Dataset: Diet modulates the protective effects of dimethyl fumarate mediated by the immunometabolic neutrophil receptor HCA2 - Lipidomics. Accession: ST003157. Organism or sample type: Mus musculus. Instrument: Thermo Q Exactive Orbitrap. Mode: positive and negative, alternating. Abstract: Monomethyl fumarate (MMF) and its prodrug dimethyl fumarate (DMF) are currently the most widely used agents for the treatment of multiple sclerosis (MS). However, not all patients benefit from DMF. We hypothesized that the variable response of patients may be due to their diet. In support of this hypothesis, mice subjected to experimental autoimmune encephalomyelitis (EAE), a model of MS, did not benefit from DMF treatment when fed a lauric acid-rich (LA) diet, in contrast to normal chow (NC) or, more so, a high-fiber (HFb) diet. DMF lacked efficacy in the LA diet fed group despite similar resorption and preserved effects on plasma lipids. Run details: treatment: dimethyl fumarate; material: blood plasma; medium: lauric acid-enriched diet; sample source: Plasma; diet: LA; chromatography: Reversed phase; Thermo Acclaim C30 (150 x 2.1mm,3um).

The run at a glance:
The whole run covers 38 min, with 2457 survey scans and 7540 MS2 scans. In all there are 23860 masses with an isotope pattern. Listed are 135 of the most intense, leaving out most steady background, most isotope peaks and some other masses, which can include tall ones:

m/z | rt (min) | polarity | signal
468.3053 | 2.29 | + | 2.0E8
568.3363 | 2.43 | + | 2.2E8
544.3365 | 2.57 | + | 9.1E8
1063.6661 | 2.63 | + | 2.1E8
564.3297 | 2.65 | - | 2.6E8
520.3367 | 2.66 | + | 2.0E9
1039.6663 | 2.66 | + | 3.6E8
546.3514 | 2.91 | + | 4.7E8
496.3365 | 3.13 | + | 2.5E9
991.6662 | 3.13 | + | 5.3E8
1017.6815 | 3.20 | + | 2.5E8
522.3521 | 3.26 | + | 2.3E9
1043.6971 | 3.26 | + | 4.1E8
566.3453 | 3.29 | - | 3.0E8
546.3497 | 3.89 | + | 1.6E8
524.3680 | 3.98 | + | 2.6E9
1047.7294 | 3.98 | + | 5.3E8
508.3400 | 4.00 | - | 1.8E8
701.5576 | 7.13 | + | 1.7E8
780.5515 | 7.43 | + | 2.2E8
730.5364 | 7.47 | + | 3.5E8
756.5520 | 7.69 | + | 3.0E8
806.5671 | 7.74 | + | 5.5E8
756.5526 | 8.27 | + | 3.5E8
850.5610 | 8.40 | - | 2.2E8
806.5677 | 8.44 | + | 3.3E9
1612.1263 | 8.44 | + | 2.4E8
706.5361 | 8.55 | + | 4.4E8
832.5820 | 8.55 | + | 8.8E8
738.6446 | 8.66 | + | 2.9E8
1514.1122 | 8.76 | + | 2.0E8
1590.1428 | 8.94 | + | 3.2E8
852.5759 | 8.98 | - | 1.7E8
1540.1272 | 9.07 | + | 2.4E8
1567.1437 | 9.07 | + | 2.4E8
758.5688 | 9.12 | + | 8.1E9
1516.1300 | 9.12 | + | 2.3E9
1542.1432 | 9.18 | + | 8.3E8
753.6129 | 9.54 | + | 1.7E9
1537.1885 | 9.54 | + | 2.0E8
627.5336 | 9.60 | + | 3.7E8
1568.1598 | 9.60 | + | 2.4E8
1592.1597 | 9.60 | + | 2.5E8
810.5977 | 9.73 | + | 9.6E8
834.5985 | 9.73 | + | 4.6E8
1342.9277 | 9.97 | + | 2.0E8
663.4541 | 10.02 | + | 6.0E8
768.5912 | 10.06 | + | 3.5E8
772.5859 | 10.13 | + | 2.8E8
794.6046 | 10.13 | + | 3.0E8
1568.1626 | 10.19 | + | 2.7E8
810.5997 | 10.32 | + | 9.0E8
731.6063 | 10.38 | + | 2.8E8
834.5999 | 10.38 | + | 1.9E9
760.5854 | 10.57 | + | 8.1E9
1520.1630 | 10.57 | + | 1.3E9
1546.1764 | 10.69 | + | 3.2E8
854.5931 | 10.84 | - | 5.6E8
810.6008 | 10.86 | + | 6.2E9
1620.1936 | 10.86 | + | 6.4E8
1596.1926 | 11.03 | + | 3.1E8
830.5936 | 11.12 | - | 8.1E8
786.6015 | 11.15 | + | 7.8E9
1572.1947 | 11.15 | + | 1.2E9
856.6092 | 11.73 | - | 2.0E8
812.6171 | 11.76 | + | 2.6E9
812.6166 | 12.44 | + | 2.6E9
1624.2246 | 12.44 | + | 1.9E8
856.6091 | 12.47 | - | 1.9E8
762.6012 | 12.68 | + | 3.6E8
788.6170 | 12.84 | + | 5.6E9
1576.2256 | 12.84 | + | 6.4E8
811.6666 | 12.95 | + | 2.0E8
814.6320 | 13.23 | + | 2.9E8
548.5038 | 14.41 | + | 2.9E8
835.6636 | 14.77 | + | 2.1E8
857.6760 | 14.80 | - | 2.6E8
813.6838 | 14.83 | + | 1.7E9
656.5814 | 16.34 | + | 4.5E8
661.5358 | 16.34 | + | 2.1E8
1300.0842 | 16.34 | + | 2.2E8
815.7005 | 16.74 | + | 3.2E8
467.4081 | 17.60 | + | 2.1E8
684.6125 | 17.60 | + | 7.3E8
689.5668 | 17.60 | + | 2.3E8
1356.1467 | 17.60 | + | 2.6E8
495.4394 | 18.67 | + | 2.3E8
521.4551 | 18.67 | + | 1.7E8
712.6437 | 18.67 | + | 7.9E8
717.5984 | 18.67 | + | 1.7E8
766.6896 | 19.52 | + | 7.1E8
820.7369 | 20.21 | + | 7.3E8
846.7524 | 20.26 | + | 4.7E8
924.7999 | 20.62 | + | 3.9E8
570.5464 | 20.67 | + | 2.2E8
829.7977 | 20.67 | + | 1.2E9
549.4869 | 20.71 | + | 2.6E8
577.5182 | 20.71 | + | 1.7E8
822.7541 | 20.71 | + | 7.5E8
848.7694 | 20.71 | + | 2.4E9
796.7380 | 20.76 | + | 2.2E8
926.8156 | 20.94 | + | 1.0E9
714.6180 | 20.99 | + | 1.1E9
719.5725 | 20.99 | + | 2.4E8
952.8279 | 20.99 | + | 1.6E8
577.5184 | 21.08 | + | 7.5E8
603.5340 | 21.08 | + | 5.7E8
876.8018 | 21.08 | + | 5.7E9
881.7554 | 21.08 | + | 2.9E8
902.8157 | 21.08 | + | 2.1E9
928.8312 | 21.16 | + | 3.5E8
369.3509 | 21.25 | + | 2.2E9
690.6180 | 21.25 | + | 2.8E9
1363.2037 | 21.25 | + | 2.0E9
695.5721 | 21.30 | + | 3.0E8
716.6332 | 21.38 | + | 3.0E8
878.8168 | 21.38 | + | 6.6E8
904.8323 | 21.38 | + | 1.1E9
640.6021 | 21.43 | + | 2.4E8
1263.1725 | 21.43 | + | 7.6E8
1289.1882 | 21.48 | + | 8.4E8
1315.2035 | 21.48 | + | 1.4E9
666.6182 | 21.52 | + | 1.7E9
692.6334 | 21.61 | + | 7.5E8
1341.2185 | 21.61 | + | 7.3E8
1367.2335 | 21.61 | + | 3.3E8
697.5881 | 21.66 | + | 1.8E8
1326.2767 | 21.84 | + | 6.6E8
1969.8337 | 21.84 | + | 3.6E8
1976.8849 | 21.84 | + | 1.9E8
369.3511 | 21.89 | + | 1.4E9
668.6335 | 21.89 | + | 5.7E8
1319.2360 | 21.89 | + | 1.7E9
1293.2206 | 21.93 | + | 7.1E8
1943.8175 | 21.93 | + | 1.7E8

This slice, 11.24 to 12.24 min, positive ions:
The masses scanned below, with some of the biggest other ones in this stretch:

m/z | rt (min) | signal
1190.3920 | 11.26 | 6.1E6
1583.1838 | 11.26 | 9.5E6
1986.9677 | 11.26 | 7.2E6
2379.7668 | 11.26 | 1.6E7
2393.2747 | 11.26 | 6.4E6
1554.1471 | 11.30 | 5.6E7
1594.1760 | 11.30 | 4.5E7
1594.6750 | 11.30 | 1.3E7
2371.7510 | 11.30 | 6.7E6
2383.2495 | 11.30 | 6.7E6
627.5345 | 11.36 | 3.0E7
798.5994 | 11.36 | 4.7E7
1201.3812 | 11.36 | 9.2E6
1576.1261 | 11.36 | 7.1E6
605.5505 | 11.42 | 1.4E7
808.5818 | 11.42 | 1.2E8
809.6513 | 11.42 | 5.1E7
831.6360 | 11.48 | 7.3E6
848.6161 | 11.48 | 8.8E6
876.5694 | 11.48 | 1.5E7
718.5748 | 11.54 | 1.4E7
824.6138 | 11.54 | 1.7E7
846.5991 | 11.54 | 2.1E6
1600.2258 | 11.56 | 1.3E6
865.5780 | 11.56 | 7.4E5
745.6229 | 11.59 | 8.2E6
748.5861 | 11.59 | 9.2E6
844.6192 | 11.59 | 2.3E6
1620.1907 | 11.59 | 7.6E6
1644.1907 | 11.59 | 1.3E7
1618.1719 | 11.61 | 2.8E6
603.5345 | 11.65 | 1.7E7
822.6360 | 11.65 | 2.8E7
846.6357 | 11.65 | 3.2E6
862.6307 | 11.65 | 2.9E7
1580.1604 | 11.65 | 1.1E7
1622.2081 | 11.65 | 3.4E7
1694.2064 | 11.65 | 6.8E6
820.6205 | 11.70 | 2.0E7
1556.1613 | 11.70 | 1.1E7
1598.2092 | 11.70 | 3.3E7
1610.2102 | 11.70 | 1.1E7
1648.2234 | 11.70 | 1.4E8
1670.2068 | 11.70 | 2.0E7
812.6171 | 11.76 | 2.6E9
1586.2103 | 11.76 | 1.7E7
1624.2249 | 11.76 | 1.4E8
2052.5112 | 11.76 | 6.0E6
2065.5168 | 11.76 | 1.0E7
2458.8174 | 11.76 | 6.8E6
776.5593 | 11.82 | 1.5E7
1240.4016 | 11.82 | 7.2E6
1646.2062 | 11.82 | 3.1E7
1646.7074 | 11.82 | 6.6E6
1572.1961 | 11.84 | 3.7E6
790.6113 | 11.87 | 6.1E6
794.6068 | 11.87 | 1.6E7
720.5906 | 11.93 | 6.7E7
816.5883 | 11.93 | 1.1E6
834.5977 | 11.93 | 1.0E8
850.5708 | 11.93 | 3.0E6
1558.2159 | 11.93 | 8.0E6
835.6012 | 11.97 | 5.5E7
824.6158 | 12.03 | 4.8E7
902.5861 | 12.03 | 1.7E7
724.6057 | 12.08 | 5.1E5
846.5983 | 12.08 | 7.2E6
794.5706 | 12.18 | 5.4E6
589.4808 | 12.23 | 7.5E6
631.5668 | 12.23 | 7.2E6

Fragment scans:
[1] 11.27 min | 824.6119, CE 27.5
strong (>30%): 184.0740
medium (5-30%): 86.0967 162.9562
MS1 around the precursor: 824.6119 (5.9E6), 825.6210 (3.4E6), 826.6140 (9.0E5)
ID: Ion formula C47H87NO8P+; adduct and structure open.
Annotated peaks:
  184.0740: C5H15NO4P+
  86.0967: C5H12N+

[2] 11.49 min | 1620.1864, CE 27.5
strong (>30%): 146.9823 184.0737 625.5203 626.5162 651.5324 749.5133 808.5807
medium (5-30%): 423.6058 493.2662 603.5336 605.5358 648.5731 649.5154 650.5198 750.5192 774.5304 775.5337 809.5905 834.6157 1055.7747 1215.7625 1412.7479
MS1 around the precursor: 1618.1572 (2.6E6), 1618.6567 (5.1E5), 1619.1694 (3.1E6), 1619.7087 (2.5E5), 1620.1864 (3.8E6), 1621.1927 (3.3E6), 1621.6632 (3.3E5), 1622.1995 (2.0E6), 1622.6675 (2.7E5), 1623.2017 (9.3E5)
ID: Ion formula probably C92H169N2O16P2+. This ion alone may not settle the call. Much of the strong signal is not assigned to this ion.

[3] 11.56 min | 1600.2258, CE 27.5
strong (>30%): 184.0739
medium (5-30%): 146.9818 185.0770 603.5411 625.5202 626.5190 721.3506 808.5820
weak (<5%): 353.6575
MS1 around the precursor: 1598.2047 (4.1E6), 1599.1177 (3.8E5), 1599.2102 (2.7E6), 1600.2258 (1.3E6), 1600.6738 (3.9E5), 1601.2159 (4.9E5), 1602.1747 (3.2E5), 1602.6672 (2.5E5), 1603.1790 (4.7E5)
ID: Ion formula probably C90H173N2O16P2+.
Annotated peaks:
  184.0739: C5H15NO4P+

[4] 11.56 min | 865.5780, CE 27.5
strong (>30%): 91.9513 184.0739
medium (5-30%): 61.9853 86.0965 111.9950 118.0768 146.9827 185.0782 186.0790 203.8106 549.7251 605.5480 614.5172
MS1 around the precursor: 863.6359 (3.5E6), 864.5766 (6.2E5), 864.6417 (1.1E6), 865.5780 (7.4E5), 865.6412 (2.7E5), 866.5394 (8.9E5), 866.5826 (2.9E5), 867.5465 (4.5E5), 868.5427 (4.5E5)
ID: Ion C48H83NO10P+, likely [M+H]+ of C48H82NO10P; structure open. Class: Glycerophospholipids. The selected precursor is its M+1 isotope peak.

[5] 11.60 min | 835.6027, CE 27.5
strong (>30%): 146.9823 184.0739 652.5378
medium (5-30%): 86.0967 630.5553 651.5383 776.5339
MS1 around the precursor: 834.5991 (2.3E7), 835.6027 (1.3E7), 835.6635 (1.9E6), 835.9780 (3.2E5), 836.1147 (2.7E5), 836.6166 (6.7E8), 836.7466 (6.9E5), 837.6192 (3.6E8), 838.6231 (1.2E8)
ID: Likely the lipid PC 40:6 (C48H84NO8P, [M+H]+). The selected precursor is its M+1 isotope peak.

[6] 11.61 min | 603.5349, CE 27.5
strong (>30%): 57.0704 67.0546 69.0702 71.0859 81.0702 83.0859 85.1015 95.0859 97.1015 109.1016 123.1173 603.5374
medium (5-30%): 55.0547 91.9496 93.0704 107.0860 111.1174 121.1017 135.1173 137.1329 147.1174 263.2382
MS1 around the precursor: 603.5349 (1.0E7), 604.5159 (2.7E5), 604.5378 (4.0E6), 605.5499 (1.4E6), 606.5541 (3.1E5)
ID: Ion formula probably C39H71O4+.
Annotated peaks:
  603.5374: precursor
  263.2382: C18H31O+
  147.1174: C11H15+
  137.1329: C10H17+
  135.1173: C10H15+
  123.1173: C9H15+
  121.1017: C9H13+
  111.1174: C8H15+
  109.1016: C8H13+
  107.0860: C8H11+
  97.1015: C7H13+
  95.0859: C7H11+
  93.0704: C7H9+
  85.1015: C6H13+
  83.0859: C6H11+
  81.0702: C6H9+
  71.0859: C5H11+
  69.0702: C5H9+
  67.0546: C5H7+
  57.0704: C4H9+
  55.0547: C4H7+

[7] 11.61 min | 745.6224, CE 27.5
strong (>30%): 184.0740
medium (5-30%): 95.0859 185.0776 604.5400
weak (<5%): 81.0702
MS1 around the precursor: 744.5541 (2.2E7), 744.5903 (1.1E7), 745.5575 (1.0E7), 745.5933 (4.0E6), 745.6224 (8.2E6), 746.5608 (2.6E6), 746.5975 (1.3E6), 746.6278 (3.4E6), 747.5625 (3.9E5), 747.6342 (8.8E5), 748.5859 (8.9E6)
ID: Likely the lipid SM 37:1;O2 (C42H85N2O6P, [M+H]+). The spectrum may be mixed.
Annotated peaks:
  184.0740: C5H15NO4P+
  95.0859: C7H11+
  81.0702: C6H9+

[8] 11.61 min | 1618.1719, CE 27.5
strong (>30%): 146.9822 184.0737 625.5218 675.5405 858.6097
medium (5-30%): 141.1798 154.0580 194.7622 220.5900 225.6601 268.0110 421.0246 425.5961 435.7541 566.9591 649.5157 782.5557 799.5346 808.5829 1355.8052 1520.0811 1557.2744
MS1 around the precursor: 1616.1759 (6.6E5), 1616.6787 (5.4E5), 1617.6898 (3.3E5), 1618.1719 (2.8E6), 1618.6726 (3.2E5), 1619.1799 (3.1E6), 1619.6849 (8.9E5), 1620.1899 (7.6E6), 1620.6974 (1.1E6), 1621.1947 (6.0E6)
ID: Ion formula probably C90H168N2NaO16P2+. This ion alone may not settle the call. Much of the strong signal is not assigned to this ion.

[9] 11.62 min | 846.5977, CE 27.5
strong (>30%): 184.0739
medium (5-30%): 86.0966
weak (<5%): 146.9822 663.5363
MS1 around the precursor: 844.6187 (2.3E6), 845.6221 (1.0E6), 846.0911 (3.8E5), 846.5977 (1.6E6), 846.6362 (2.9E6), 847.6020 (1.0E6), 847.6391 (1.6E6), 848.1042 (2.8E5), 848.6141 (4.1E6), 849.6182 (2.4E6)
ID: Ion formula probably C47H86NNaO8P+. Class: Glycerophospholipids. This scan alone may not settle the call. The spectrum may be mixed.
Annotated peaks:
  146.9822: C2H5NaO4P+
  86.0966: C5H12N+

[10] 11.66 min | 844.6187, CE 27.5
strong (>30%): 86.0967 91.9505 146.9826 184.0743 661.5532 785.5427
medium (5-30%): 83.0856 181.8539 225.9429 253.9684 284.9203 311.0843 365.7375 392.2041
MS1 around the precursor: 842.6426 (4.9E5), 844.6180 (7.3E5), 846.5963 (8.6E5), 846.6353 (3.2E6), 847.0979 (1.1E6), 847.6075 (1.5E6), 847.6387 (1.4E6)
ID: Ion formula probably C48H88NNaO7P+. The call may need more than this one scan.
Annotated peaks:
  785.5427: C45H79NaO7P+ (C3H9N lost)
  146.9826: C2H5NaO4P+
  86.0967: C5H12N+
  83.0856: C6H11+

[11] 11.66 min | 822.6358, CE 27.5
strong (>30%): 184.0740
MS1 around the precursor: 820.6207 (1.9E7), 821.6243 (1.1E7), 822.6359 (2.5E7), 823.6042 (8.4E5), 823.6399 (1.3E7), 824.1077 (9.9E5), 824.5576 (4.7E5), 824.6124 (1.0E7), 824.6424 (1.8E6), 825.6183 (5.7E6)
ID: Level 3: PC O-40:5 | C48H88NO7P | [M+H]+.
Annotated peaks:
  184.0740: C5H15NO4P+

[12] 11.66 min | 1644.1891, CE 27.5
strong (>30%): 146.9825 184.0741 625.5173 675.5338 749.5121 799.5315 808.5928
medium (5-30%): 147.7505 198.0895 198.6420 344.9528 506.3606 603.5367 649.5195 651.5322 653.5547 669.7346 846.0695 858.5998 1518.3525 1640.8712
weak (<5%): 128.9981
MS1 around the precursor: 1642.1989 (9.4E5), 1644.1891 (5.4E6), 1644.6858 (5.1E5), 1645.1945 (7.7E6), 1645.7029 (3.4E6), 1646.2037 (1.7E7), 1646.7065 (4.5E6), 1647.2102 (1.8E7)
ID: Ion formula probably C94H169N2O16P2+. This ion alone may not settle the call. Much of the strong signal is not assigned to this ion.

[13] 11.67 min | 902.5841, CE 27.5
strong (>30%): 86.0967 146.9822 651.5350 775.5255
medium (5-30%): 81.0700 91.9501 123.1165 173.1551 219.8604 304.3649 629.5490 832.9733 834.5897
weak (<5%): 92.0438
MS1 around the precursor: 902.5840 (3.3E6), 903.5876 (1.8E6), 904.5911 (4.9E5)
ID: Ion formula probably C49H86NNaO10P+. This ion alone may not settle the call.
Annotated peaks:
  173.1551: C10H21O2+
  146.9822: C2H5NaO4P+
  123.1165: C9H15+
  86.0967: C5H12N+
  81.0700: C6H9+

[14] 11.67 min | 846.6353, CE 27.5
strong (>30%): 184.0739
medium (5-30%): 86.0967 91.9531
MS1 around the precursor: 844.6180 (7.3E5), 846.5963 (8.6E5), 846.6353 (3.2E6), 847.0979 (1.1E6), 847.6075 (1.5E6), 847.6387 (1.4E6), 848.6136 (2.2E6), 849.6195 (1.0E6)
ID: Ion C50H89NO7P+, likely [M+H]+ of C50H88NO7P; structure open. This scan alone may not settle the call.
Annotated peaks:
  184.0739: C5H15NO4P+
  86.0967: C5H12N+

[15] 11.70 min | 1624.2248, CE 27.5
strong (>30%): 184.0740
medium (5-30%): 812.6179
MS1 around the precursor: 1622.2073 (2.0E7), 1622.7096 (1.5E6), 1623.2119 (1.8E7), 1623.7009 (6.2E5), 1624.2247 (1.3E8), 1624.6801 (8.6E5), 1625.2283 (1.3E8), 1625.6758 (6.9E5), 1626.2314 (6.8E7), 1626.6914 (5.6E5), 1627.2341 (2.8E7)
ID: Likely the lipid PC 38:3 (C46H86NO8P, [2M+H]+). This ion alone may not settle the call.
Annotated peaks:
  184.0740: C5H15NO4P+

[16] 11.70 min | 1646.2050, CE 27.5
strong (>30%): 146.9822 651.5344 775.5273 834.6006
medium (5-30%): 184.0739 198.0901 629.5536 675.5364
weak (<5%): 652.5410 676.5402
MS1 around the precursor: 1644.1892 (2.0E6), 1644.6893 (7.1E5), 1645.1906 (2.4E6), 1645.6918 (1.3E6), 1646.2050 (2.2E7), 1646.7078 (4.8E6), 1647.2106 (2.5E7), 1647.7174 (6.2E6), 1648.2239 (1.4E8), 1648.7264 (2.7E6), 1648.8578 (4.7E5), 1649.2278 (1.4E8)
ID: Comes out with scan 15, and the two masses fit one molecule, C46H86NO8P, as [2M+H]+ there and [2M+Na]+ here. That would make the ion C92H172N2NaO16P2+.

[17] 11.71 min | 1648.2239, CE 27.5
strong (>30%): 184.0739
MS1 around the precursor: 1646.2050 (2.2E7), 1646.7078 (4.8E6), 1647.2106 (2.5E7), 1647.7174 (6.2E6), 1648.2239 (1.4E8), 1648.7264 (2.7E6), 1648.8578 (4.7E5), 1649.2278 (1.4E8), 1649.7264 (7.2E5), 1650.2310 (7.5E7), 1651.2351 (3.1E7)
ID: Ion formula probably C94H173N2O16P2+.
Annotated peaks:
  184.0739: C5H15NO4P+

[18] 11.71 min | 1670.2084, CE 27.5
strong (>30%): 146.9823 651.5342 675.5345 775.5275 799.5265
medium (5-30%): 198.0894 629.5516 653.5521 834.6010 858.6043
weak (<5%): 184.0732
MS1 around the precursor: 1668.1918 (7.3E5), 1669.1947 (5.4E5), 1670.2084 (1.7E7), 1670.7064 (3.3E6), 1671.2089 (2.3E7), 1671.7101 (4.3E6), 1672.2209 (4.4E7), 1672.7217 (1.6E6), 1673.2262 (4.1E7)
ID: Ion formula probably C94H172N2NaO16P2+. This ion alone may not settle the call. Much of the strong signal is not assigned to this ion.

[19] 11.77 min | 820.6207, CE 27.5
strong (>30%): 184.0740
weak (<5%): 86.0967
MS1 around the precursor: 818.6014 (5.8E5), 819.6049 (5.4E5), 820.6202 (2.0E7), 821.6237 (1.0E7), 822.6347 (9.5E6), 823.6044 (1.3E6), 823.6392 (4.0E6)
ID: Ion C48H87NO7P+, likely [M+H]+ of C48H86NO7P; structure open.
Annotated peaks:
  184.0740: C5H15NO4P+
  86.0967: C5H12N+

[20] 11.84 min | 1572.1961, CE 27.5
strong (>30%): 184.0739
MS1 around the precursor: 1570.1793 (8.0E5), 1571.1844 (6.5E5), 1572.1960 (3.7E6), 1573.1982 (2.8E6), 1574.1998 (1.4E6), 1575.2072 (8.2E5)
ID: Likely the lipid PC 36:2 (C44H84NO8P, [2M+H]+). This ion alone may not settle the call.
Annotated peaks:
  184.0739: C5H15NO4P+

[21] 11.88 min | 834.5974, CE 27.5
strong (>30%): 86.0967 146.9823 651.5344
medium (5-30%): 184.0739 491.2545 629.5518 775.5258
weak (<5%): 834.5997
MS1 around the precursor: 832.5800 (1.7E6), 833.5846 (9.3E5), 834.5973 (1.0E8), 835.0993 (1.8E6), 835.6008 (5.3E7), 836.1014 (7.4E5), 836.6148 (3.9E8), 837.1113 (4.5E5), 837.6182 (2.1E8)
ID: Ion C46H86NNaO8P+, likely [M+Na]+ of C46H86NO8P; structure open.
Annotated peaks:
  834.5997: precursor
  775.5258: C43H77NaO8P+ (C3H9N lost)
  491.2545: C25H41NaO6P+
  146.9823: C2H5NaO4P+
  86.0967: C5H12N+

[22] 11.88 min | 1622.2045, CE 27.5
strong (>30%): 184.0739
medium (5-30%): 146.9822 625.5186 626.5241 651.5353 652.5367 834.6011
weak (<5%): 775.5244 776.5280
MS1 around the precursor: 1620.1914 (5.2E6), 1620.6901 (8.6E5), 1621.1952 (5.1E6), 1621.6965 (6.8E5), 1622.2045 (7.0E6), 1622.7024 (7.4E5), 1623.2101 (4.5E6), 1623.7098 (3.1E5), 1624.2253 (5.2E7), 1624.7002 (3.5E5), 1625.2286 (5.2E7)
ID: Ion formula probably C90H172N2NaO16P2+.
Annotated peaks:
  146.9822: C2H5NaO4P+

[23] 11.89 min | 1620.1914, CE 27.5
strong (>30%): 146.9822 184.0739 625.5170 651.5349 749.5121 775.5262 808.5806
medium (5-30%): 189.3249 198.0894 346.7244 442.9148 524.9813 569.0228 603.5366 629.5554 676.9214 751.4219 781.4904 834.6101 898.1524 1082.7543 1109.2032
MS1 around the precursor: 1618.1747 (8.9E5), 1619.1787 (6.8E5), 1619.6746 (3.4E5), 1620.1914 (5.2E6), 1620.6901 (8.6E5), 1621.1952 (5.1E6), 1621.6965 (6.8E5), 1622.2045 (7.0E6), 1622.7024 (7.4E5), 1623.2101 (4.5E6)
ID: Ion formula probably C92H169N2O16P2+. This ion alone may not settle the call. Much of the strong signal is not assigned to this ion.

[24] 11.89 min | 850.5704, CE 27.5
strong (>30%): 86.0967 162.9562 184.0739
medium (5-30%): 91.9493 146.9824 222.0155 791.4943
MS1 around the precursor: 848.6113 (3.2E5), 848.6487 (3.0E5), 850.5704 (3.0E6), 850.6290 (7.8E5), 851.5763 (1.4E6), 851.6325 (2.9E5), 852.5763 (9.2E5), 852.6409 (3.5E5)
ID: Appears at about the same time as scan 21, and the two masses fit one molecule, C46H86NO8P, as [M+Na]+ there and [M+K]+ here. Likely the lipid PC 38:3 (C46H86NO8P, [M+K]+). This ion alone may not settle the call.
Annotated peaks:
  791.4943: C43H77KO8P+ (C3H9N lost)
  162.9562: C2H5KO4P+
  86.0967: C5H12N+

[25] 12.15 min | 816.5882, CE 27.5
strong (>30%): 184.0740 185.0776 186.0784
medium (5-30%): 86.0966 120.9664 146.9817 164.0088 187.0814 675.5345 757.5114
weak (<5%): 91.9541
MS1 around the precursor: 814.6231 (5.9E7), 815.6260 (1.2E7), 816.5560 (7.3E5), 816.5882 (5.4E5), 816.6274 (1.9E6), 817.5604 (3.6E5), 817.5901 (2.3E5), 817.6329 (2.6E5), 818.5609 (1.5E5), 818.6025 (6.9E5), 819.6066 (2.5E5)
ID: Ion formula C46H84NNaO7P+; adduct and structure open. Class: Glycerophospholipids. This ion alone may not settle the call.
Annotated peaks:
  757.5114: C43H75NaO7P+ (C3H9N lost)
  164.0088: C2H8NNaO4P+
  146.9817: C2H5NaO4P+
  86.0966: C5H12N+

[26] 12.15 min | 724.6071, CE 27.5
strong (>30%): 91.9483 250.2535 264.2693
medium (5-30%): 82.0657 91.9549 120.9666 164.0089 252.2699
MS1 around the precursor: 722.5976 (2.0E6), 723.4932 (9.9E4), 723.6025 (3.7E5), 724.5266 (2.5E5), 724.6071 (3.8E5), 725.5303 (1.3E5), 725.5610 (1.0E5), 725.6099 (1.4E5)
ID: Likely the lipid HexCer 37:1;O2 (C43H83NO8, [M+H-H2O]+).
Annotated peaks:
  264.2693: C18H34N+
  252.2699: C17H34N+
  250.2535: C17H32N+
  82.0657: C5H8N+

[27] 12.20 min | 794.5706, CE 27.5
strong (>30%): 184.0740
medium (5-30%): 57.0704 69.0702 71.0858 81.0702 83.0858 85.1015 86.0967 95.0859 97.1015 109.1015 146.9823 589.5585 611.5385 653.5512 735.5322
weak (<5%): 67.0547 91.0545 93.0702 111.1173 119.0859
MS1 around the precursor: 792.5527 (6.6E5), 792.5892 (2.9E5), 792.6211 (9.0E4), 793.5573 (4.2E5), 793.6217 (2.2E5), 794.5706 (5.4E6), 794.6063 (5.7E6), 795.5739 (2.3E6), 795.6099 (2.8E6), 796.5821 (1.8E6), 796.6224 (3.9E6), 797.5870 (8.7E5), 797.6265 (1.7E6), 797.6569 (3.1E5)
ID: Ion formula C43H82NNaO8P+; adduct and structure open. This ion alone may not settle the call.
Annotated peaks:
  146.9823: C2H5NaO4P+
  119.0859: C9H11+
  111.1173: C8H15+
  109.1015: C8H13+
  97.1015: C7H13+
  95.0859: C7H11+
  93.0702: C7H9+
  91.0545: C7H7+
  86.0967: C5H12N+
  85.1015: C6H13+
  83.0858: C6H11+
  81.0702: C6H9+
  71.0858: C5H11+
  69.0702: C5H9+
  67.0547: C5H7+
  57.0704: C4H9+

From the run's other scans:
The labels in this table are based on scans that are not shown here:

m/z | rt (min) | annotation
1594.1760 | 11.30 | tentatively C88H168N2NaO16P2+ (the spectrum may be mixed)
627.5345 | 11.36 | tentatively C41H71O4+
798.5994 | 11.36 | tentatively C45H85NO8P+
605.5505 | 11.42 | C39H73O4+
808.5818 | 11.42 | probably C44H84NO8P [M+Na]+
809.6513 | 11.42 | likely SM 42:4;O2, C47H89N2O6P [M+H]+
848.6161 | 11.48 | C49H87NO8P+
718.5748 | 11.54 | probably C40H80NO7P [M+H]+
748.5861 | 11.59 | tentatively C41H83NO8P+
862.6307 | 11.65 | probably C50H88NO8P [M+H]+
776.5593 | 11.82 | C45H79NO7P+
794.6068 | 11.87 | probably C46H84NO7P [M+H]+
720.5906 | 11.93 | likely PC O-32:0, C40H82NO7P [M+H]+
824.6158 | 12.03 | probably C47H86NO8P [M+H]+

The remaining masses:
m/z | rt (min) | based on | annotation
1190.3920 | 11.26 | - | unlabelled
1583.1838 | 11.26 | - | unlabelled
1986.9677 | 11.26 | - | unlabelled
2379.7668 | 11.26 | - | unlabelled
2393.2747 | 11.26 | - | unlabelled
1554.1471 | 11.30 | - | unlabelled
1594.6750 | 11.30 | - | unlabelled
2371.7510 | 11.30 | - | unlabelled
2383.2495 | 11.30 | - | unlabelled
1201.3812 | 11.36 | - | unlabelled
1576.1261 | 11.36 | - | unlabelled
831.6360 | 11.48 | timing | probably [M+Na]+ of the molecule that gives 809.6513 (likely SM 42:4;O2)
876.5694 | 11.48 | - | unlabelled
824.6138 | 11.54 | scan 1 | C47H87NO8P+
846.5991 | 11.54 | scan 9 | tentatively C47H86NNaO8P+ (the spectrum may be mixed)
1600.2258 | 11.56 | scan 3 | tentatively C90H173N2O16P2+
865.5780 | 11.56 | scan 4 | perhaps an isotope peak of C48H83NO10P+
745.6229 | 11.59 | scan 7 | likely SM 37:1;O2, C42H85N2O6P [M+H]+ (the spectrum may be mixed)
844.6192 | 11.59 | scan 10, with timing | probably [M+Na]+ of the molecule that gives 822.6360 (PC O-40:5)
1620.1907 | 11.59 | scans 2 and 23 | tentatively C92H169N2O16P2+ (the spectrum may be mixed)
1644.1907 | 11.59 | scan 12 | tentatively C94H169N2O16P2+ (the spectrum may be mixed)
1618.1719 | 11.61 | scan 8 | tentatively C90H168N2NaO16P2+ (the spectrum may be mixed)
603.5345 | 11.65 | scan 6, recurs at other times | tentatively C39H71O4+ (perhaps background, or a peak's tail)
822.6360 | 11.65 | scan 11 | PC O-40:5, C48H88NO7P [M+H]+
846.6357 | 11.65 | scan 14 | probably C50H88NO7P [M+H]+
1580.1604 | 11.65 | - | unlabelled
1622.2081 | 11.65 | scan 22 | tentatively C90H172N2NaO16P2+
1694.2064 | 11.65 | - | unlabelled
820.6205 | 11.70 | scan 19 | probably C48H86NO7P [M+H]+
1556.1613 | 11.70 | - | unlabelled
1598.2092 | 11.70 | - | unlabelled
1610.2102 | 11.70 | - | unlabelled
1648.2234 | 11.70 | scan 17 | tentatively C94H173N2O16P2+
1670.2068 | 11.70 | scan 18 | tentatively C94H172N2NaO16P2+ (the spectrum may be mixed)
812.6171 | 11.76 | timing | probably [M+H]+ of the molecule that gives 1624.2249 (likely PC 38:3)
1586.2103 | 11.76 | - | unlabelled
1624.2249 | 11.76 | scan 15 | likely PC 38:3, C46H86NO8P [2M+H]+
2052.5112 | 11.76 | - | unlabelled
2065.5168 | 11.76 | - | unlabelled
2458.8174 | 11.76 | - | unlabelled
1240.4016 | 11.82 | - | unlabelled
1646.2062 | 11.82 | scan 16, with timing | probably [2M+Na]+ of the molecule that gives 1624.2249 (likely PC 38:3)
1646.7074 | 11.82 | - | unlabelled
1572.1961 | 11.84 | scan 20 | likely PC 36:2, C44H84NO8P [2M+H]+
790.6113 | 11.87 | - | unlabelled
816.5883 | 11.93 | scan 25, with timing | probably [M+Na]+ of the molecule that gives 794.6068 (C46H84NO7P)
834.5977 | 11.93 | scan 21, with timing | probably [M+Na]+ of the molecule that gives 850.5708 (likely PC 38:3)
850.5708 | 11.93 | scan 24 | likely PC 38:3, C46H86NO8P [M+K]+
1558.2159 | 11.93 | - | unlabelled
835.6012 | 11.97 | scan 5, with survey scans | probably an isotope peak of 834.5977
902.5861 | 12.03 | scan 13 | tentatively C49H86NNaO10P+
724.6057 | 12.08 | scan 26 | likely HexCer 37:1;O2, C43H83NO8 [M+H-H2O]+
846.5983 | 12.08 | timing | probably [M+Na]+ of the molecule that gives 824.6158 (C47H86NO8P)
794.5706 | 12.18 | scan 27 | probably C43H82NNaO8P+
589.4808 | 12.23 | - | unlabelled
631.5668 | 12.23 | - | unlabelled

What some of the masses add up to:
- At 11.42 min, 2 masses probably come from one molecule, likely SM 42:4;O2 (C47H89N2O6P): 809.6513 [M+H]+ and 831.6360 [M+Na]+.
- At 11.65 min, 2 masses probably come from one molecule, PC O-40:5 (C48H88NO7P): 822.6360 [M+H]+ and 844.6192 [M+Na]+.
- At 11.76 min, 3 masses probably come from one molecule, likely PC 38:3 (C46H86NO8P): 1624.2249 [2M+H]+, 812.6171 [M+H]+ and 1646.2062 [2M+Na]+.
- At 11.87 min, 2 masses probably come from one molecule, C46H84NO7P: 794.6068 [M+H]+ and 816.5883 [M+Na]+.
- At 11.93 min, 2 masses probably come from one molecule, likely PC 38:3 (C46H86NO8P): 850.5708 [M+K]+ and 834.5977 [M+Na]+.
- At 12.03 min, 2 masses probably come from one molecule, C47H86NO8P: 824.6158 [M+H]+ and 846.5983 [M+Na]+.